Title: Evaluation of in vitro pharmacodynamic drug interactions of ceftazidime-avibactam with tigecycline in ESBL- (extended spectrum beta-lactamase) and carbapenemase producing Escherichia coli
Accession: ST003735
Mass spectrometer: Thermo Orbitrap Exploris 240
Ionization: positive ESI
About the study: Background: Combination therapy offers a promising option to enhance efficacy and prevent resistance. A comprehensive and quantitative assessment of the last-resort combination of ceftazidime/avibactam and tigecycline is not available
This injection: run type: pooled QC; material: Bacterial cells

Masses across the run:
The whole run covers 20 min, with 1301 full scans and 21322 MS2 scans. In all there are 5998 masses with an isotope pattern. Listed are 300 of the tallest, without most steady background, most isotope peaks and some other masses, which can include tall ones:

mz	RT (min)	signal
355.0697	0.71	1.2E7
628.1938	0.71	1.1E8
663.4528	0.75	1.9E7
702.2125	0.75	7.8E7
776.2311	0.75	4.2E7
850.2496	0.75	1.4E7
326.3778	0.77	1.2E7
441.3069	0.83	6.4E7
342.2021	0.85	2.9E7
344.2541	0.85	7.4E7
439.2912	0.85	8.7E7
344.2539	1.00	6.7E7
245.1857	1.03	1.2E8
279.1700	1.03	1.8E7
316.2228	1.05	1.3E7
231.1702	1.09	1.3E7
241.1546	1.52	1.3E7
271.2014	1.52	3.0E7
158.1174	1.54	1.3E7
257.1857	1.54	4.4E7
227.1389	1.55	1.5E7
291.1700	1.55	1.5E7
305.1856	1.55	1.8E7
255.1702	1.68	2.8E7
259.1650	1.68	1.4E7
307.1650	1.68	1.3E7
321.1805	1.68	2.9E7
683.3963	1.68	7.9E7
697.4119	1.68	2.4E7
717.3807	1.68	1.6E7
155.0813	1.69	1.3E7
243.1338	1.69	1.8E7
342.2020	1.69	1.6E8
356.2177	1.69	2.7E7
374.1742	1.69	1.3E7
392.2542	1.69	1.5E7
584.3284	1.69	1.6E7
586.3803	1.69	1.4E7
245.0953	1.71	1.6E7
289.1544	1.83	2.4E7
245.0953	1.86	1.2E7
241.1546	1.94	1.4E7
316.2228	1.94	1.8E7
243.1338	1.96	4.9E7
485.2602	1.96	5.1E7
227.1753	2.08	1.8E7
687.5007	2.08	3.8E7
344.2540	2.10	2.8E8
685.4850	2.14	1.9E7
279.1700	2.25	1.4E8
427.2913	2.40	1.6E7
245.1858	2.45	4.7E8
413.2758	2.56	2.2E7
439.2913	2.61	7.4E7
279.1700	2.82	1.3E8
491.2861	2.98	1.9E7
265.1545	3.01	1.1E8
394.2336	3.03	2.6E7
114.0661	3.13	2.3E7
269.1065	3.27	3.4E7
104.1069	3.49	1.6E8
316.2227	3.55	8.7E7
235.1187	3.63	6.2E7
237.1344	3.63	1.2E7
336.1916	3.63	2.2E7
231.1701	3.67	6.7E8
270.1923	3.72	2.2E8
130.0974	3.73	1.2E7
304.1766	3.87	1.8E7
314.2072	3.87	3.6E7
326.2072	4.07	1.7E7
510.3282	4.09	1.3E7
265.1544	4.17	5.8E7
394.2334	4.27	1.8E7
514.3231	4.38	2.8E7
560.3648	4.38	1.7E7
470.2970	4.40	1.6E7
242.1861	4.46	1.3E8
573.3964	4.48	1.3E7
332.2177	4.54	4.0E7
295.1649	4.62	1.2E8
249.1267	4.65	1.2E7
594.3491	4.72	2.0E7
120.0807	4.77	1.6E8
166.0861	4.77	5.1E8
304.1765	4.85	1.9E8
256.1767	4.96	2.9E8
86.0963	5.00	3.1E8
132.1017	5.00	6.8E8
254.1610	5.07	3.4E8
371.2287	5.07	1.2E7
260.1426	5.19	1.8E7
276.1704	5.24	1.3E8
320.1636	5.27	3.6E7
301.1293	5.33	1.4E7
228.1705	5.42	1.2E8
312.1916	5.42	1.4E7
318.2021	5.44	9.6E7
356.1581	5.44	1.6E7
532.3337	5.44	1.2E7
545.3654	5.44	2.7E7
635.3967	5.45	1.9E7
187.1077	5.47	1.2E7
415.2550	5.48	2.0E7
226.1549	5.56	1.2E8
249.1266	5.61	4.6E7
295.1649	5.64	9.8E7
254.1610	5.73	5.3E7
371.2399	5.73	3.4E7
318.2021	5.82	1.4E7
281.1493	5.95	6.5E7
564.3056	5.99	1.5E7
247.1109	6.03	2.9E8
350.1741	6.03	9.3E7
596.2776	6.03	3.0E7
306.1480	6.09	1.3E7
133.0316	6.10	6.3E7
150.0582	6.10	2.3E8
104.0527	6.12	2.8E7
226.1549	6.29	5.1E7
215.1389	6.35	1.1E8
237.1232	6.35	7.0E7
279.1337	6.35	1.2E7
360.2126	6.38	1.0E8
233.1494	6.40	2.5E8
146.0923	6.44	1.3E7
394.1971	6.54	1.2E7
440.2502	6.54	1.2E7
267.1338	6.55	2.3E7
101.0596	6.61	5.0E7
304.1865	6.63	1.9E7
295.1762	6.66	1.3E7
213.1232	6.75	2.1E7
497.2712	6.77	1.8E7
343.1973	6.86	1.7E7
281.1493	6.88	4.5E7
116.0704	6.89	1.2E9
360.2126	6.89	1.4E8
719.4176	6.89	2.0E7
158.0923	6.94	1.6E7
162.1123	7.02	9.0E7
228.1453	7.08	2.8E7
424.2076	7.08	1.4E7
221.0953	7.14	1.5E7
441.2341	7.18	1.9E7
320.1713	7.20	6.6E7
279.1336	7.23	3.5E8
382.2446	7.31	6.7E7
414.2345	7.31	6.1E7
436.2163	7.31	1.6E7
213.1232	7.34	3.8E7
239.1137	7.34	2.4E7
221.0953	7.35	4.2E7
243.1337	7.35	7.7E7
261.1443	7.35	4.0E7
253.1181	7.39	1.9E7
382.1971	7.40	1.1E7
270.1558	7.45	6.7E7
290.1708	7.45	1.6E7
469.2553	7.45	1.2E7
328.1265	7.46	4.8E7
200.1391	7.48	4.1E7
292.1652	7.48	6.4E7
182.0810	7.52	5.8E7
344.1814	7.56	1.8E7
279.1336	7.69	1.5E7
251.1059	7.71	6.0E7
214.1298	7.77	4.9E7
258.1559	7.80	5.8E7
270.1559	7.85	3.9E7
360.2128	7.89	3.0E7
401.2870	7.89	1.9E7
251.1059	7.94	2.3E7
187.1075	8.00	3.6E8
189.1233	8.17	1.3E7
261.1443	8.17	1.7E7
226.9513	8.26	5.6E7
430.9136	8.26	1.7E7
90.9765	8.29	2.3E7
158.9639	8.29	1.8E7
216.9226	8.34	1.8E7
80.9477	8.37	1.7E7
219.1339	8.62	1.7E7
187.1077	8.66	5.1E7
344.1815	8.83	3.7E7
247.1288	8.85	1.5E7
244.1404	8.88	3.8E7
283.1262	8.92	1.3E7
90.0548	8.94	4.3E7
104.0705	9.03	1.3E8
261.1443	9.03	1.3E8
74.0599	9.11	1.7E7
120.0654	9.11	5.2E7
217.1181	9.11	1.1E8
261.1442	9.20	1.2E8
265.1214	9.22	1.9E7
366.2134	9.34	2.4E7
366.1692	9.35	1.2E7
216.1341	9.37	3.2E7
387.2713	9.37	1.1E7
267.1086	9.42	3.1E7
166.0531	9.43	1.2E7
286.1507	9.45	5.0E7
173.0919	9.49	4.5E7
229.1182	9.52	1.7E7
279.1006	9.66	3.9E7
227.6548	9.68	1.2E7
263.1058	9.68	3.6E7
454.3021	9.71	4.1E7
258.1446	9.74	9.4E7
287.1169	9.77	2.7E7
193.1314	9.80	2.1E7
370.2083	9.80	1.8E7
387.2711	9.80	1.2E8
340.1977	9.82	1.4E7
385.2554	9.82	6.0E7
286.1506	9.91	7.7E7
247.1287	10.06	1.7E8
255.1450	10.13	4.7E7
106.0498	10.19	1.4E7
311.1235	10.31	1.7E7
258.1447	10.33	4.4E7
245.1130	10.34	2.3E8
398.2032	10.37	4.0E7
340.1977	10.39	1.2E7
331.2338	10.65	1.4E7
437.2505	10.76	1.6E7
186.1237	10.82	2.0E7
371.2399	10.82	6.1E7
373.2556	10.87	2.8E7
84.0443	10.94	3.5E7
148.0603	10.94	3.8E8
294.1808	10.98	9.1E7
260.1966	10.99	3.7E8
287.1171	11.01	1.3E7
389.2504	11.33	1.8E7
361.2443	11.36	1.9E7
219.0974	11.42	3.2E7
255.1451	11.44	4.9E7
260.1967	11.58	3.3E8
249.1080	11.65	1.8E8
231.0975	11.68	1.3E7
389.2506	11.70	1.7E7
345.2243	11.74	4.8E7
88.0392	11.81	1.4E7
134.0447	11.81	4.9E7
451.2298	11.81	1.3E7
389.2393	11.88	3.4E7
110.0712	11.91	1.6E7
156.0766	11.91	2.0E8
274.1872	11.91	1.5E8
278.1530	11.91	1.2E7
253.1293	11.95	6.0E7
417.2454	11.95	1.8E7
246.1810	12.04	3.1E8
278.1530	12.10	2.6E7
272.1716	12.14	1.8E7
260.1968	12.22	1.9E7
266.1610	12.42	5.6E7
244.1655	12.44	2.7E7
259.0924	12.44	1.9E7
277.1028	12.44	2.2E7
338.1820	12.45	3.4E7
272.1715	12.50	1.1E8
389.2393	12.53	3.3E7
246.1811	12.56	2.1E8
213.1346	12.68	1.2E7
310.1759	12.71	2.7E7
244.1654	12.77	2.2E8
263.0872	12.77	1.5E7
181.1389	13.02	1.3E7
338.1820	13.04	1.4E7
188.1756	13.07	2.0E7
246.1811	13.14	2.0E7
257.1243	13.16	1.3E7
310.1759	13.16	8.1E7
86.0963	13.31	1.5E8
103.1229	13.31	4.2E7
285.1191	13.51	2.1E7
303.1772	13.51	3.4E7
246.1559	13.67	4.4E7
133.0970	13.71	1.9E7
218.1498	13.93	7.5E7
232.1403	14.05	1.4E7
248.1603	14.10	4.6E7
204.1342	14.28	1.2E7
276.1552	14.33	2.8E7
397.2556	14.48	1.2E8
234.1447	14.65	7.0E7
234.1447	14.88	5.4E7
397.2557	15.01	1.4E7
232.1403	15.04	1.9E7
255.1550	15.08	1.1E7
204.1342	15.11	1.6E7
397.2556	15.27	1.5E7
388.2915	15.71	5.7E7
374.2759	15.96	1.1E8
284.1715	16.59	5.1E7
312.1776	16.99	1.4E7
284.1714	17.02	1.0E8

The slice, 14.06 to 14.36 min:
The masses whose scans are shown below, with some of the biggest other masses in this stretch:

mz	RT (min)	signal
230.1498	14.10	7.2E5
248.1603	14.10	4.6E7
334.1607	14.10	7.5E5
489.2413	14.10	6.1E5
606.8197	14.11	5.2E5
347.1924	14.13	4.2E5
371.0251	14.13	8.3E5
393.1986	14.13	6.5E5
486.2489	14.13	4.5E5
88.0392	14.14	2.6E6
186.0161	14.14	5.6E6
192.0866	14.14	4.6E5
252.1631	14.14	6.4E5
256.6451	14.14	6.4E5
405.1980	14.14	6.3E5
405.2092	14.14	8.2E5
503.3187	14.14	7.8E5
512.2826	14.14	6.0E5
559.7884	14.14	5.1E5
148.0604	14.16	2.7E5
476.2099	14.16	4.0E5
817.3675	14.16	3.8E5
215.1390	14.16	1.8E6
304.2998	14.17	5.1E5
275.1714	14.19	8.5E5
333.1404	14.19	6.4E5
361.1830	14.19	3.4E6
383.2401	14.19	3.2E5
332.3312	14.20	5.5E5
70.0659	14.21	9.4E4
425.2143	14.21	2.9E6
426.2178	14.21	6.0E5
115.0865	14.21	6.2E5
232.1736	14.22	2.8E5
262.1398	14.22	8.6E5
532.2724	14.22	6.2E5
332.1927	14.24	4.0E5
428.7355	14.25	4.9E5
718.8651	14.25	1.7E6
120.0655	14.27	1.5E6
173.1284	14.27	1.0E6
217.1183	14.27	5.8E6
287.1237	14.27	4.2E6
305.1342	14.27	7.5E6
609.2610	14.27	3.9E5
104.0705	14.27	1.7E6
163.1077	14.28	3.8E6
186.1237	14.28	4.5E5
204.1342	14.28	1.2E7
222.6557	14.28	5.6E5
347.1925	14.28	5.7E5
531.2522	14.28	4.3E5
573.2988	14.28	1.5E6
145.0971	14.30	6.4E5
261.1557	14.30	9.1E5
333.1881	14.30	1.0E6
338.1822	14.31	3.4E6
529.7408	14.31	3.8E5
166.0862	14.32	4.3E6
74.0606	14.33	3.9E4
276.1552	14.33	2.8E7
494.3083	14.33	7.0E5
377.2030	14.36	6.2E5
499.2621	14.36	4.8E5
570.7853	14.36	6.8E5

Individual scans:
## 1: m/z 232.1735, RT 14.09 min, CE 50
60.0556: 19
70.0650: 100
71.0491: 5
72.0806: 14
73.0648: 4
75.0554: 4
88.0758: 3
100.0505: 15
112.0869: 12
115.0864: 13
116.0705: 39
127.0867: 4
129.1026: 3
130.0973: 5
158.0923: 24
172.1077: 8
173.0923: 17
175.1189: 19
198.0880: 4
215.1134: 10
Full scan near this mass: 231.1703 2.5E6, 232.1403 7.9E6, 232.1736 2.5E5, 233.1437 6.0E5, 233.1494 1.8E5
C11H23N2O3+; most likely C11H22N2O3 as [M+H]+. No structure assigned. (p = 0.82) Likely class: Carboxylic acids and derivatives. What was isolated is the M+1 isotope of that ion. The spectrum may be mixed.

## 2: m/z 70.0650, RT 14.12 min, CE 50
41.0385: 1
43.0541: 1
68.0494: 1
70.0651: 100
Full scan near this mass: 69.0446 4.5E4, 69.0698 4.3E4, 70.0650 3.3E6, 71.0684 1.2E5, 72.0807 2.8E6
Composition C4H8N+; not identified further. (p = 0.99).
Peak assignments:
- m/z 41.0385 C3H5+ loss of CH3N
- m/z 43.0541 C3H7+ loss of HCN
- m/z 70.0651 C4H8N+ precursor

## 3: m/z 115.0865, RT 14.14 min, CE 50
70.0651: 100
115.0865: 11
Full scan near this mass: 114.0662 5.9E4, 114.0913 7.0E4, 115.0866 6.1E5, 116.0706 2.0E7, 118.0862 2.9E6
Composition C5H11N2O+; not identified further. (p = 1.00).
Possible structures (probability):
- 3-aminopiperidin-2-one, NC1CCCNC1=O as [M+H]+ (0.27)
- Ornithine, NCCCC(N)C(=O)O as [M+H-H2O]+ (0.27)
- prolinamide, NC(=O)C1CCCN1 as [M+H]+ (0.07)
- other (0.39)
Peak assignments:
- m/z 70.0651 C4H8N+ loss of CH3NO
- m/z 115.0865 C5H11N2O+ precursor

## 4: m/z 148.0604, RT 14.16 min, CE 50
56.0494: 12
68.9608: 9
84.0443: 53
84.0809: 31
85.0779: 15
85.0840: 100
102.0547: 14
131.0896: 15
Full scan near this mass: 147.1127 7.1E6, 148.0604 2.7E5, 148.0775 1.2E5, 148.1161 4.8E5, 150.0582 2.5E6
Composition C5H10NO4+; not identified further. Possibly formed in the source. Much of the strong signal is not assigned to this ion. The spectrum may be mixed.

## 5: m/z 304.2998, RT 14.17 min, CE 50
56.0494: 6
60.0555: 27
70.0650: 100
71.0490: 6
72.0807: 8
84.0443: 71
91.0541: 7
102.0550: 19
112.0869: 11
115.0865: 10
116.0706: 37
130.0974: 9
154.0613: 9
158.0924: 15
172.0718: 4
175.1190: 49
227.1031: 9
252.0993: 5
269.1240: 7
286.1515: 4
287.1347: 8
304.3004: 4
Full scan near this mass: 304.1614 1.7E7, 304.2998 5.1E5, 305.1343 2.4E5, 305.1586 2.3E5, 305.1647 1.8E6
[M]+ of C21H38N; a weak lead is Benzododecinium, CCCCCCCCCCCC[N+](C)(C)Cc1ccccc1 or something close to it. Much of the strong signal is not assigned to this ion. The spectrum may be mixed.

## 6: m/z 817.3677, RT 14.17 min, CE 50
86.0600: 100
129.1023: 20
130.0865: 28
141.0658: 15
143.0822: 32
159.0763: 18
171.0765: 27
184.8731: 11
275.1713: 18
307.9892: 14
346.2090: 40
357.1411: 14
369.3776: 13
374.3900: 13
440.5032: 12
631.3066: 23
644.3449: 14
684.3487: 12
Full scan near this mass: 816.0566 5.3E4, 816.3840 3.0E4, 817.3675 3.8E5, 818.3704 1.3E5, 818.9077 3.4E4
Ion formula probably C32H53N10O15+. (p = 0.73).
Peak assignments:
- m/z 86.0600 C4H8NO+
- m/z 129.1023 C6H13N2O+
- m/z 130.0865 C6H12NO2+
- m/z 141.0658 C6H9N2O2+
- m/z 143.0822 C6H11N2O2+
- m/z 159.0763 C6H11N2O3+
- m/z 171.0765 C7H11N2O3+
- m/z 275.1713 C11H23N4O4+

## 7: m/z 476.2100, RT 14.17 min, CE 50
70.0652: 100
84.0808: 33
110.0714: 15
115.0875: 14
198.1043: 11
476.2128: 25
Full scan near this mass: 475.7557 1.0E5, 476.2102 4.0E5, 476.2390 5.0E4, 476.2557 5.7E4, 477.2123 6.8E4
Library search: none. Tentative formulas, best first: C28H31ClN3O2+ 0.18. Fragments with one fitting formula: 110.0714 C5H8N3+, 84.0808 C5H10N+, 70.0652 C4H8N+. Possible markers: 84.0808 (lysine or pipecolate immonium), 70.0652 (proline immonium).

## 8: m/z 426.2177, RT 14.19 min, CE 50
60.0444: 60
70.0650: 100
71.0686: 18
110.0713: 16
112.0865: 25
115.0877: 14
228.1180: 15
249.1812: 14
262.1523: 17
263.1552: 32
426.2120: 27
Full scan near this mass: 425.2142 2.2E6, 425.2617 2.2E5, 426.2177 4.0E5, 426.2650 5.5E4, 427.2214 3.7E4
[M+H]+ of C18H28N6O6; a weak lead is Arg-Tyr-Ser, NC(N)=NCCCC(N)C(=O)NC(Cc1ccc(O)cc1)C(=O)NC(CO)C(=O)O or something close to it. (p = 0.51) Likely class: Polypeptides. What was isolated is the M+1 isotope of that ion.

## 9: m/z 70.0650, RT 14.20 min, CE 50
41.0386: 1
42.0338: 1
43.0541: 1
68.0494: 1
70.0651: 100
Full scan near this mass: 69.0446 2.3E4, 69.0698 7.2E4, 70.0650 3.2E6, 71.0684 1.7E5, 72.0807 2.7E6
C4H8N+; most likely C4H7N as [M+H]+. No structure assigned. (p = 0.88).
Possible structures for C4H7N [M+H]+ (probability):
- 1-Pyrroline, C1=NCCC1 (0.21)
- other (0.79)
Peak assignments:
- m/z 41.0386 C3H5+ loss of CH3N
- m/z 42.0338 C2H4N+ loss of C2H4
- m/z 43.0541 C3H7+ loss of HCN
- m/z 70.0651 C4H8N+ precursor

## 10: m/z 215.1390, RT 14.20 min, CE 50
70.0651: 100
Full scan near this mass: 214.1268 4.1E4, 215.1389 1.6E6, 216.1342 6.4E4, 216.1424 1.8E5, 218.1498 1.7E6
[M+H]+ of C10H18N2O3; probably H-Pro-Val-OH, CC(C)C(NC(=O)C1CCCN1)C(=O)O or a near isomer. (p = 0.78). Likely class: Carboxylic acids and derivatives.
Peak assignments:
- m/z 70.0651 C4H8N+ loss of C6H11NO3

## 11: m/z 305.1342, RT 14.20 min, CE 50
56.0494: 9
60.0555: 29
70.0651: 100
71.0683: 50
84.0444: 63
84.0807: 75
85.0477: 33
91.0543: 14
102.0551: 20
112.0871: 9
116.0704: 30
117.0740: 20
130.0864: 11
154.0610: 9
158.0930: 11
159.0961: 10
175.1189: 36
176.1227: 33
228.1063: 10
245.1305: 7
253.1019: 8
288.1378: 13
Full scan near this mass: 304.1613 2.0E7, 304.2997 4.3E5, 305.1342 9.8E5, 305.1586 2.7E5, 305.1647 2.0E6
Ion formula probably C12H21N2O7+. (p = 0.61) The spectrum may be mixed.
Peak assignments:
- m/z 56.0494 C3H6N+
- m/z 70.0651 C4H8N+
- m/z 84.0444 C4H6NO+
- m/z 84.0807 C5H10N+
- m/z 91.0543 C7H7+
- m/z 102.0551 C4H8NO2+
- m/z 116.0704 C5H10NO2+ loss of C7H11NO5
- m/z 130.0864 C6H12NO2+ loss of C6H9NO5

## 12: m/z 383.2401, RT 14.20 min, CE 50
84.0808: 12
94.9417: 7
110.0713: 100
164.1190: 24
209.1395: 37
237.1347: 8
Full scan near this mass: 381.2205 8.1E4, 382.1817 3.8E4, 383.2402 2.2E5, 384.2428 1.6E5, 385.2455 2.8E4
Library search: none. No confident formula. Fragments with one fitting formula: 110.0713 C5H8N3+, 84.0808 C5H10N+. Possible markers: 110.0713 (histidine immonium).

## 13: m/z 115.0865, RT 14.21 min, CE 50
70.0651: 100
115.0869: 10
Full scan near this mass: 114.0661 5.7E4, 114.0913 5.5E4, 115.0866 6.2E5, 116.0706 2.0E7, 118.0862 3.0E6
Composition C5H11N2O+; not identified further. This scan alone may not settle the call. (p = 0.98).
Peak assignments:
- m/z 70.0651 C4H8N+ loss of CH3NO
- m/z 115.0869 C5H11N2O+ precursor

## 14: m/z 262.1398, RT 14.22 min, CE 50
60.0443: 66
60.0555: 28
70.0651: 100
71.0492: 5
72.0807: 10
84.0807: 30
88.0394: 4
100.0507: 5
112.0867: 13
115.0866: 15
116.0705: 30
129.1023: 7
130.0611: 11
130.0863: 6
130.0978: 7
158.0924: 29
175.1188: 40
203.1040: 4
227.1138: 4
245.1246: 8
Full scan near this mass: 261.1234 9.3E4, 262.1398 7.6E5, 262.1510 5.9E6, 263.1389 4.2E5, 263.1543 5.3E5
C10H20N3O5+; most likely C10H19N3O5 as [M+H]+. No structure assigned. (p = 0.80) Likely class: Carboxylic acids and derivatives. The spectrum may be mixed.
Peak assignments:
- m/z 60.0443 C2H6NO+
- m/z 70.0651 C4H8N+ loss of C6H12N2O5
- m/z 71.0492 C4H7O+ loss of C6H13N3O4
- m/z 72.0807 C4H10N+ loss of C6H10N2O5
- m/z 84.0807 C5H10N+ loss of C5H10N2O5
- m/z 88.0394 C3H6NO2+ loss of C7H14N2O3
- m/z 100.0507 C3H6N3O+ loss of C7H14O4
- m/z 112.0867 C5H10N3+ loss of C5H10O5
- m/z 115.0866 C5H11N2O+ loss of C5H9NO4
- m/z 116.0705 C5H10NO2+ loss of C5H10N2O3
- m/z 129.1023 C6H13N2O+ loss of C4H7NO4
- m/z 130.0611 C4H8N3O2+ loss of C6H12O3
- m/z 130.0863 C6H12NO2+ loss of C4H8N2O3
- m/z 130.0978 C5H12N3O+ loss of C5H8O4
- m/z 158.0924 C6H12N3O2+ loss of C4H8O3

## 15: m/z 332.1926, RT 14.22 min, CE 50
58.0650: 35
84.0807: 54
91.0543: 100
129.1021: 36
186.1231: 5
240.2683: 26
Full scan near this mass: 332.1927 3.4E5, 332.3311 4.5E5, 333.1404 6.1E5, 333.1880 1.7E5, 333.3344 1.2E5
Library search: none. Tentative formulas, best first: C13H26N5O5+ 0.87. Top candidate: [M+H]+ of C13H25N5O5. Under C13H26N5O5+: fragments: 186.1231 C8H16N3O2+, 129.1021 C6H13N2O+, 91.0543 C7H7+, 84.0807 C5H10N+, 58.0650 C3H8N+. The spectrum may be mixed.

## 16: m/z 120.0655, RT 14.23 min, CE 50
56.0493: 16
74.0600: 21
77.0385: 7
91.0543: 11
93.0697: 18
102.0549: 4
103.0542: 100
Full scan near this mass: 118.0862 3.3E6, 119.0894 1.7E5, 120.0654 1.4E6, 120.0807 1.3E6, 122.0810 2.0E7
Composition C4H10NO3+; not identified further. The spectrum may be mixed.

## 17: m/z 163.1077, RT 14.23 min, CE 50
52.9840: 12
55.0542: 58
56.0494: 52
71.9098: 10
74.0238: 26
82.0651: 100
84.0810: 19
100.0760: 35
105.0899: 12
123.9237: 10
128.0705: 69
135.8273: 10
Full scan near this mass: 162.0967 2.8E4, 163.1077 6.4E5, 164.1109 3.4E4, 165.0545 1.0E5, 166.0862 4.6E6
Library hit: 5-hydroxylysine; C6H14N2O3; [M+H]+; NCC(O)CCC(N)C(=O)O. (Organic acids and derivatives > Carboxylic acids and derivatives).
Peak assignments:
- m/z 55.0542 C4H7+ loss of C2H8N2O3
- m/z 56.0494 C3H6N+ loss of C3H9NO3
- m/z 74.0238 C2H4NO2+ loss of C4H11NO
- m/z 82.0651 C5H8N+
- m/z 84.0810 C5H10N+ loss of CH5NO3
- m/z 100.0760 C5H10NO+ loss of CH5NO2
- m/z 128.0705 C6H10NO2+ loss of H2O + NH3

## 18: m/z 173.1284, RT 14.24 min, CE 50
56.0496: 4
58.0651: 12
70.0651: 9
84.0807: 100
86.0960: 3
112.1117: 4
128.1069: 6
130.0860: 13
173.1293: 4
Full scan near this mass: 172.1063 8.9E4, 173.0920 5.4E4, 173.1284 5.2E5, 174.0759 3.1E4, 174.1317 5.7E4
Composition C8H17N2O2+; not identified further. (p = 1.00). Likely class: Carboxylic acids and derivatives.
Possible structures for C8H16N2O2 [M+H]+ (probability):
- 2-amino-6-(ethylideneamino)hexanoic acid, CC=NCCCCC(N)C(=O)O (0.05)
- 6-amino-2-(ethenylamino)hexanoic acid, C=CNC(CCCCN)C(=O)O (0.04)
- NC(CCCCN1CC1)C(=O)O (in silico) (0.03)
- other (0.88)
Peak assignments:
- m/z 56.0496 C3H6N+ loss of C5H11NO2
- m/z 58.0651 C3H8N+ loss of C5H9NO2
- m/z 70.0651 C4H8N+ loss of C4H9NO2
- m/z 84.0807 C5H10N+ loss of C3H7NO2
- m/z 128.1069 C7H14NO+ loss of CH3NO
- m/z 130.0860 C6H12NO2+ loss of C2H5N
- m/z 173.1293 C8H17N2O2+ precursor

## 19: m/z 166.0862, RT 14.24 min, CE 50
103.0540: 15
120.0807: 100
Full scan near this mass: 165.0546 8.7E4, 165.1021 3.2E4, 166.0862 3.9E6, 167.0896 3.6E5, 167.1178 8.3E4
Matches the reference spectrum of Phenylalanine. Formula C9H11NO2, ion [M+H]+, structure NC(Cc1ccccc1)C(=O)O.
Peak assignments:
- m/z 103.0540 C8H7+ loss of CH5NO2
- m/z 120.0807 C8H10N+ loss of CH2O2

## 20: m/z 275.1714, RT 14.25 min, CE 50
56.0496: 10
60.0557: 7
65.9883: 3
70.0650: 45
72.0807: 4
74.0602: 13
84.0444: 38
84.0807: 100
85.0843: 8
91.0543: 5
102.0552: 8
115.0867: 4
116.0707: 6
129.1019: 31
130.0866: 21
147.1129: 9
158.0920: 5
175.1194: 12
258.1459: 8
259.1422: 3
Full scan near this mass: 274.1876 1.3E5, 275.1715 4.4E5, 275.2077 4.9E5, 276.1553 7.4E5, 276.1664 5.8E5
C11H23N4O4+; most likely C11H22N4O4 as [M+H]+. No structure assigned. (p = 0.87) The spectrum may be mixed.
Peak assignments:
- m/z 56.0496 C3H6N+
- m/z 70.0650 C4H8N+
- m/z 74.0602 C3H8NO+
- m/z 84.0444 C4H6NO+ loss of C7H17N3O3
- m/z 84.0807 C5H10N+ loss of C6H13N3O4
- m/z 91.0543 C7H7+
- m/z 102.0552 C4H8NO2+ loss of C7H15N3O2
- m/z 116.0707 C5H10NO2+ loss of C6H13N3O2
- m/z 129.1019 C6H13N2O+ loss of C5H10N2O3
- m/z 130.0866 C6H12NO2+ loss of C5H11N3O2
- m/z 147.1129 C6H15N2O2+ loss of C5H8N2O2
- m/z 158.0920 C6H12N3O2+ loss of C5H11NO2
- m/z 175.1194 C6H15N4O2+ loss of C5H8O2

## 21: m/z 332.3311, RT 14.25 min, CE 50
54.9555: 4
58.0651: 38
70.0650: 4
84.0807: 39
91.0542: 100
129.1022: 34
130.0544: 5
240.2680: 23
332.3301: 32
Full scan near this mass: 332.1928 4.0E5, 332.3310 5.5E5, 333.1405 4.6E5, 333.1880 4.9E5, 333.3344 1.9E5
Composition C23H42N+; not identified further. (p = 1.00). Likely class: Benzene and substituted derivatives.
Peak assignments:
- m/z 58.0651 C3H8N+
- m/z 70.0650 C4H8N+
- m/z 84.0807 C5H10N+
- m/z 91.0542 C7H7+
- m/z 240.2680 C16H34N+ loss of C7H8
- m/z 332.3301 C23H42N+ precursor

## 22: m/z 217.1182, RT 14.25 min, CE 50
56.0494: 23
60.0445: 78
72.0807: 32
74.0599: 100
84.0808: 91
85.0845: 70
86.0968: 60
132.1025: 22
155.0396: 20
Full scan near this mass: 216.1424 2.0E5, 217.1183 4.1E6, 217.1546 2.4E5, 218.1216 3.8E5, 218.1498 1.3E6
Composition C9H17N2O4+; not identified further. (p = 1.00). Likely class: Carboxylic acids and derivatives.
Peak assignments:
- m/z 56.0494 C3H6N+ loss of C6H11NO4
- m/z 60.0445 C2H6NO+ loss of C7H11NO3
- m/z 72.0807 C4H10N+ loss of C5H7NO4
- m/z 74.0599 C3H8NO+ loss of C6H9NO3
- m/z 84.0808 C5H10N+ loss of C4H7NO4
- m/z 86.0968 C5H12N+ loss of C4H5NO4
- m/z 132.1025 C6H14NO2+ loss of C3H3NO2

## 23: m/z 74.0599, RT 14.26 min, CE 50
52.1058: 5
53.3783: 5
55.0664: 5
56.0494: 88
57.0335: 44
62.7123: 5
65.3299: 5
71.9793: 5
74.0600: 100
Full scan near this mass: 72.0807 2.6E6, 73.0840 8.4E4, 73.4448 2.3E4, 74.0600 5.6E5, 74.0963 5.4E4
Composition C3H8NO+; not identified further. Possibly formed in the source. (p = 1.00).
Peak assignments:
- m/z 56.0494 C3H6N+ loss of H2O
- m/z 57.0335 C3H5O+ loss of NH3
- m/z 74.0600 C3H8NO+ precursor

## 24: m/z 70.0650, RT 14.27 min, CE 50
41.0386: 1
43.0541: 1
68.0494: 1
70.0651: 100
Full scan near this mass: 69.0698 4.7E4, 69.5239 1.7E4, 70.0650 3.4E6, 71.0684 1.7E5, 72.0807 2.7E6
Composition C4H8N+; not identified further. (p = 0.99).
Peak assignments:
- m/z 41.0386 C3H5+ loss of CH3N
- m/z 43.0541 C3H7+ loss of HCN
- m/z 70.0651 C4H8N+ precursor

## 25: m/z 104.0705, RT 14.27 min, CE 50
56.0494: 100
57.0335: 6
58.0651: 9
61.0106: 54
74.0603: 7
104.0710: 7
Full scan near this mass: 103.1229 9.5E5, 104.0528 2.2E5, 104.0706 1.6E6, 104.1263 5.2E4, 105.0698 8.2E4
C4H10NO2+; most likely C4H9NO2 as [M+H]+. No structure assigned. (p = 0.86).
Possible structures for C4H9NO2 [M+H]+ (probability):
- (3-aminooxetan-3-yl)methanol, NC1(CO)COC1 (0.11)
- other (0.89)
Peak assignments:
- m/z 56.0494 C3H6N+ loss of CH4O2
- m/z 57.0335 C3H5O+ loss of CH5NO
- m/z 58.0651 C3H8N+ loss of CH2O2
- m/z 74.0603 C3H8NO+ loss of CH2O
- m/z 104.0710 C4H10NO2+ precursor

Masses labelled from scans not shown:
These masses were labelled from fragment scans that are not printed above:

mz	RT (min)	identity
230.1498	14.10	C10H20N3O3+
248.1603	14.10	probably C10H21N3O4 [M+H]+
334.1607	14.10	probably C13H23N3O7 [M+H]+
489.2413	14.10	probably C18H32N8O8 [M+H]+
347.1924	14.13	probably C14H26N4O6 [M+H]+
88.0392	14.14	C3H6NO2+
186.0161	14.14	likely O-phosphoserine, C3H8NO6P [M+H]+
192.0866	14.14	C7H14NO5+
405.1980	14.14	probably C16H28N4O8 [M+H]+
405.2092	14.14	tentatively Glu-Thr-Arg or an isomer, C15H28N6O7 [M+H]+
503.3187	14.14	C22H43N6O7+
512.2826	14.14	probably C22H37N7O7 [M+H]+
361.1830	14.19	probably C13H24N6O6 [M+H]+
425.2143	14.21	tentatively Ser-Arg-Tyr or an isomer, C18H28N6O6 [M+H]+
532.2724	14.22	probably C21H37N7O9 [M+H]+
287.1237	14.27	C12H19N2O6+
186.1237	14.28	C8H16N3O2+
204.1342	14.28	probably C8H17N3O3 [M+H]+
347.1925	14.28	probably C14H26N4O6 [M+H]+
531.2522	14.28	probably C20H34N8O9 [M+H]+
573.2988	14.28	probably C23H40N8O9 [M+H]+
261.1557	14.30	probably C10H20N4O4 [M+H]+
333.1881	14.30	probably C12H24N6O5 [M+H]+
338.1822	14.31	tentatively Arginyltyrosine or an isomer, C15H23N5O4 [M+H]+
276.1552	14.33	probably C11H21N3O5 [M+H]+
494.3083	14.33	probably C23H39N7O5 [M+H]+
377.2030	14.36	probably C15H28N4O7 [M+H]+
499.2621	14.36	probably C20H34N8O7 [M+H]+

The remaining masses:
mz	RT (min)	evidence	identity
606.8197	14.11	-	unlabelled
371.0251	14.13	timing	probably [2M+H]+ of the molecule that gives 186.0161 (likely O-phosphoserine)
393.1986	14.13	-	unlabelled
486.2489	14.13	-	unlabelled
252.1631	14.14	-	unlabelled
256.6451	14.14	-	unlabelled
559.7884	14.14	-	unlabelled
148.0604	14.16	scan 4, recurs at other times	probably C5H10NO4+ (the spectrum may be mixed) (perhaps background, or a peak's tail)
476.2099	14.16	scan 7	unlabelled
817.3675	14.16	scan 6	tentatively C32H53N10O15+
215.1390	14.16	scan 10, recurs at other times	likely H-Pro-Val-OH or an isomer, C10H18N2O3 [M+H]+ (perhaps background, or a peak's tail)
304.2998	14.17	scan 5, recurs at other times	tentatively Benzododecinium or an isomer, C21H38N [M]+ (the spectrum may be mixed), usually a lab contaminant (perhaps background, or a peak's tail)
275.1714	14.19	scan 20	probably C11H22N4O4 [M+H]+ (the spectrum may be mixed)
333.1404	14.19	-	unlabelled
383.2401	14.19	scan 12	unlabelled
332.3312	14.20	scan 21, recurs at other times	C23H42N+ (perhaps background, or a peak's tail)
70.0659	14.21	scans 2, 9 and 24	probably C4H7N [M+H]+
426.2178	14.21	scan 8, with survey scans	probably an isotope peak of 425.2143
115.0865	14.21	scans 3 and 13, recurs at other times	C5H11N2O+ (perhaps background, or a peak's tail)
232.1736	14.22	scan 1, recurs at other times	perhaps an isotope peak of C11H23N2O3+ (perhaps background, or a peak's tail)
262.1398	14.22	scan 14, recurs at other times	probably C10H19N3O5 [M+H]+ (the spectrum may be mixed) (perhaps background, or a peak's tail)
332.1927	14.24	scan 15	unlabelled
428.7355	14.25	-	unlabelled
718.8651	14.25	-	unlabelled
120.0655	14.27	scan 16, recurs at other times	probably C4H10NO3+ (the spectrum may be mixed) (perhaps background, or a peak's tail)
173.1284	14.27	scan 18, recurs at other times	C8H17N2O2+ (perhaps background, or a peak's tail)
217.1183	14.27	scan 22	C9H17N2O4+
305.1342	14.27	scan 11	tentatively C12H21N2O7+ (the spectrum may be mixed)
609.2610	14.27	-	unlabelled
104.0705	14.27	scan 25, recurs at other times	probably C4H9NO2 [M+H]+ (perhaps background, or a peak's tail)
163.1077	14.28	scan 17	putatively 5-hydroxylysine, C6H14N2O3 [M+H]+
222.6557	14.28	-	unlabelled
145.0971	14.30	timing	probably [M+H-H2O]+ of the molecule that gives 163.1077 (putatively 5-hydroxylysine)
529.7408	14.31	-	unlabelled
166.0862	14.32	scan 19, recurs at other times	putatively Phenylalanine, C9H11NO2 [M+H]+ (perhaps background, or a peak's tail)
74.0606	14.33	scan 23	C3H8NO+
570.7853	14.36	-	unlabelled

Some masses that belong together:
- At 14.14 min, 2 masses probably come from one molecule, likely O-phosphoserine (C3H8NO6P): 186.0161 [M+H]+ and 371.0251 [2M+H]+.
- At 14.28 min, 2 masses probably come from one molecule, putatively 5-hydroxylysine (C6H14N2O3): 163.1077 [M+H]+ and 145.0971 [M+H-H2O]+.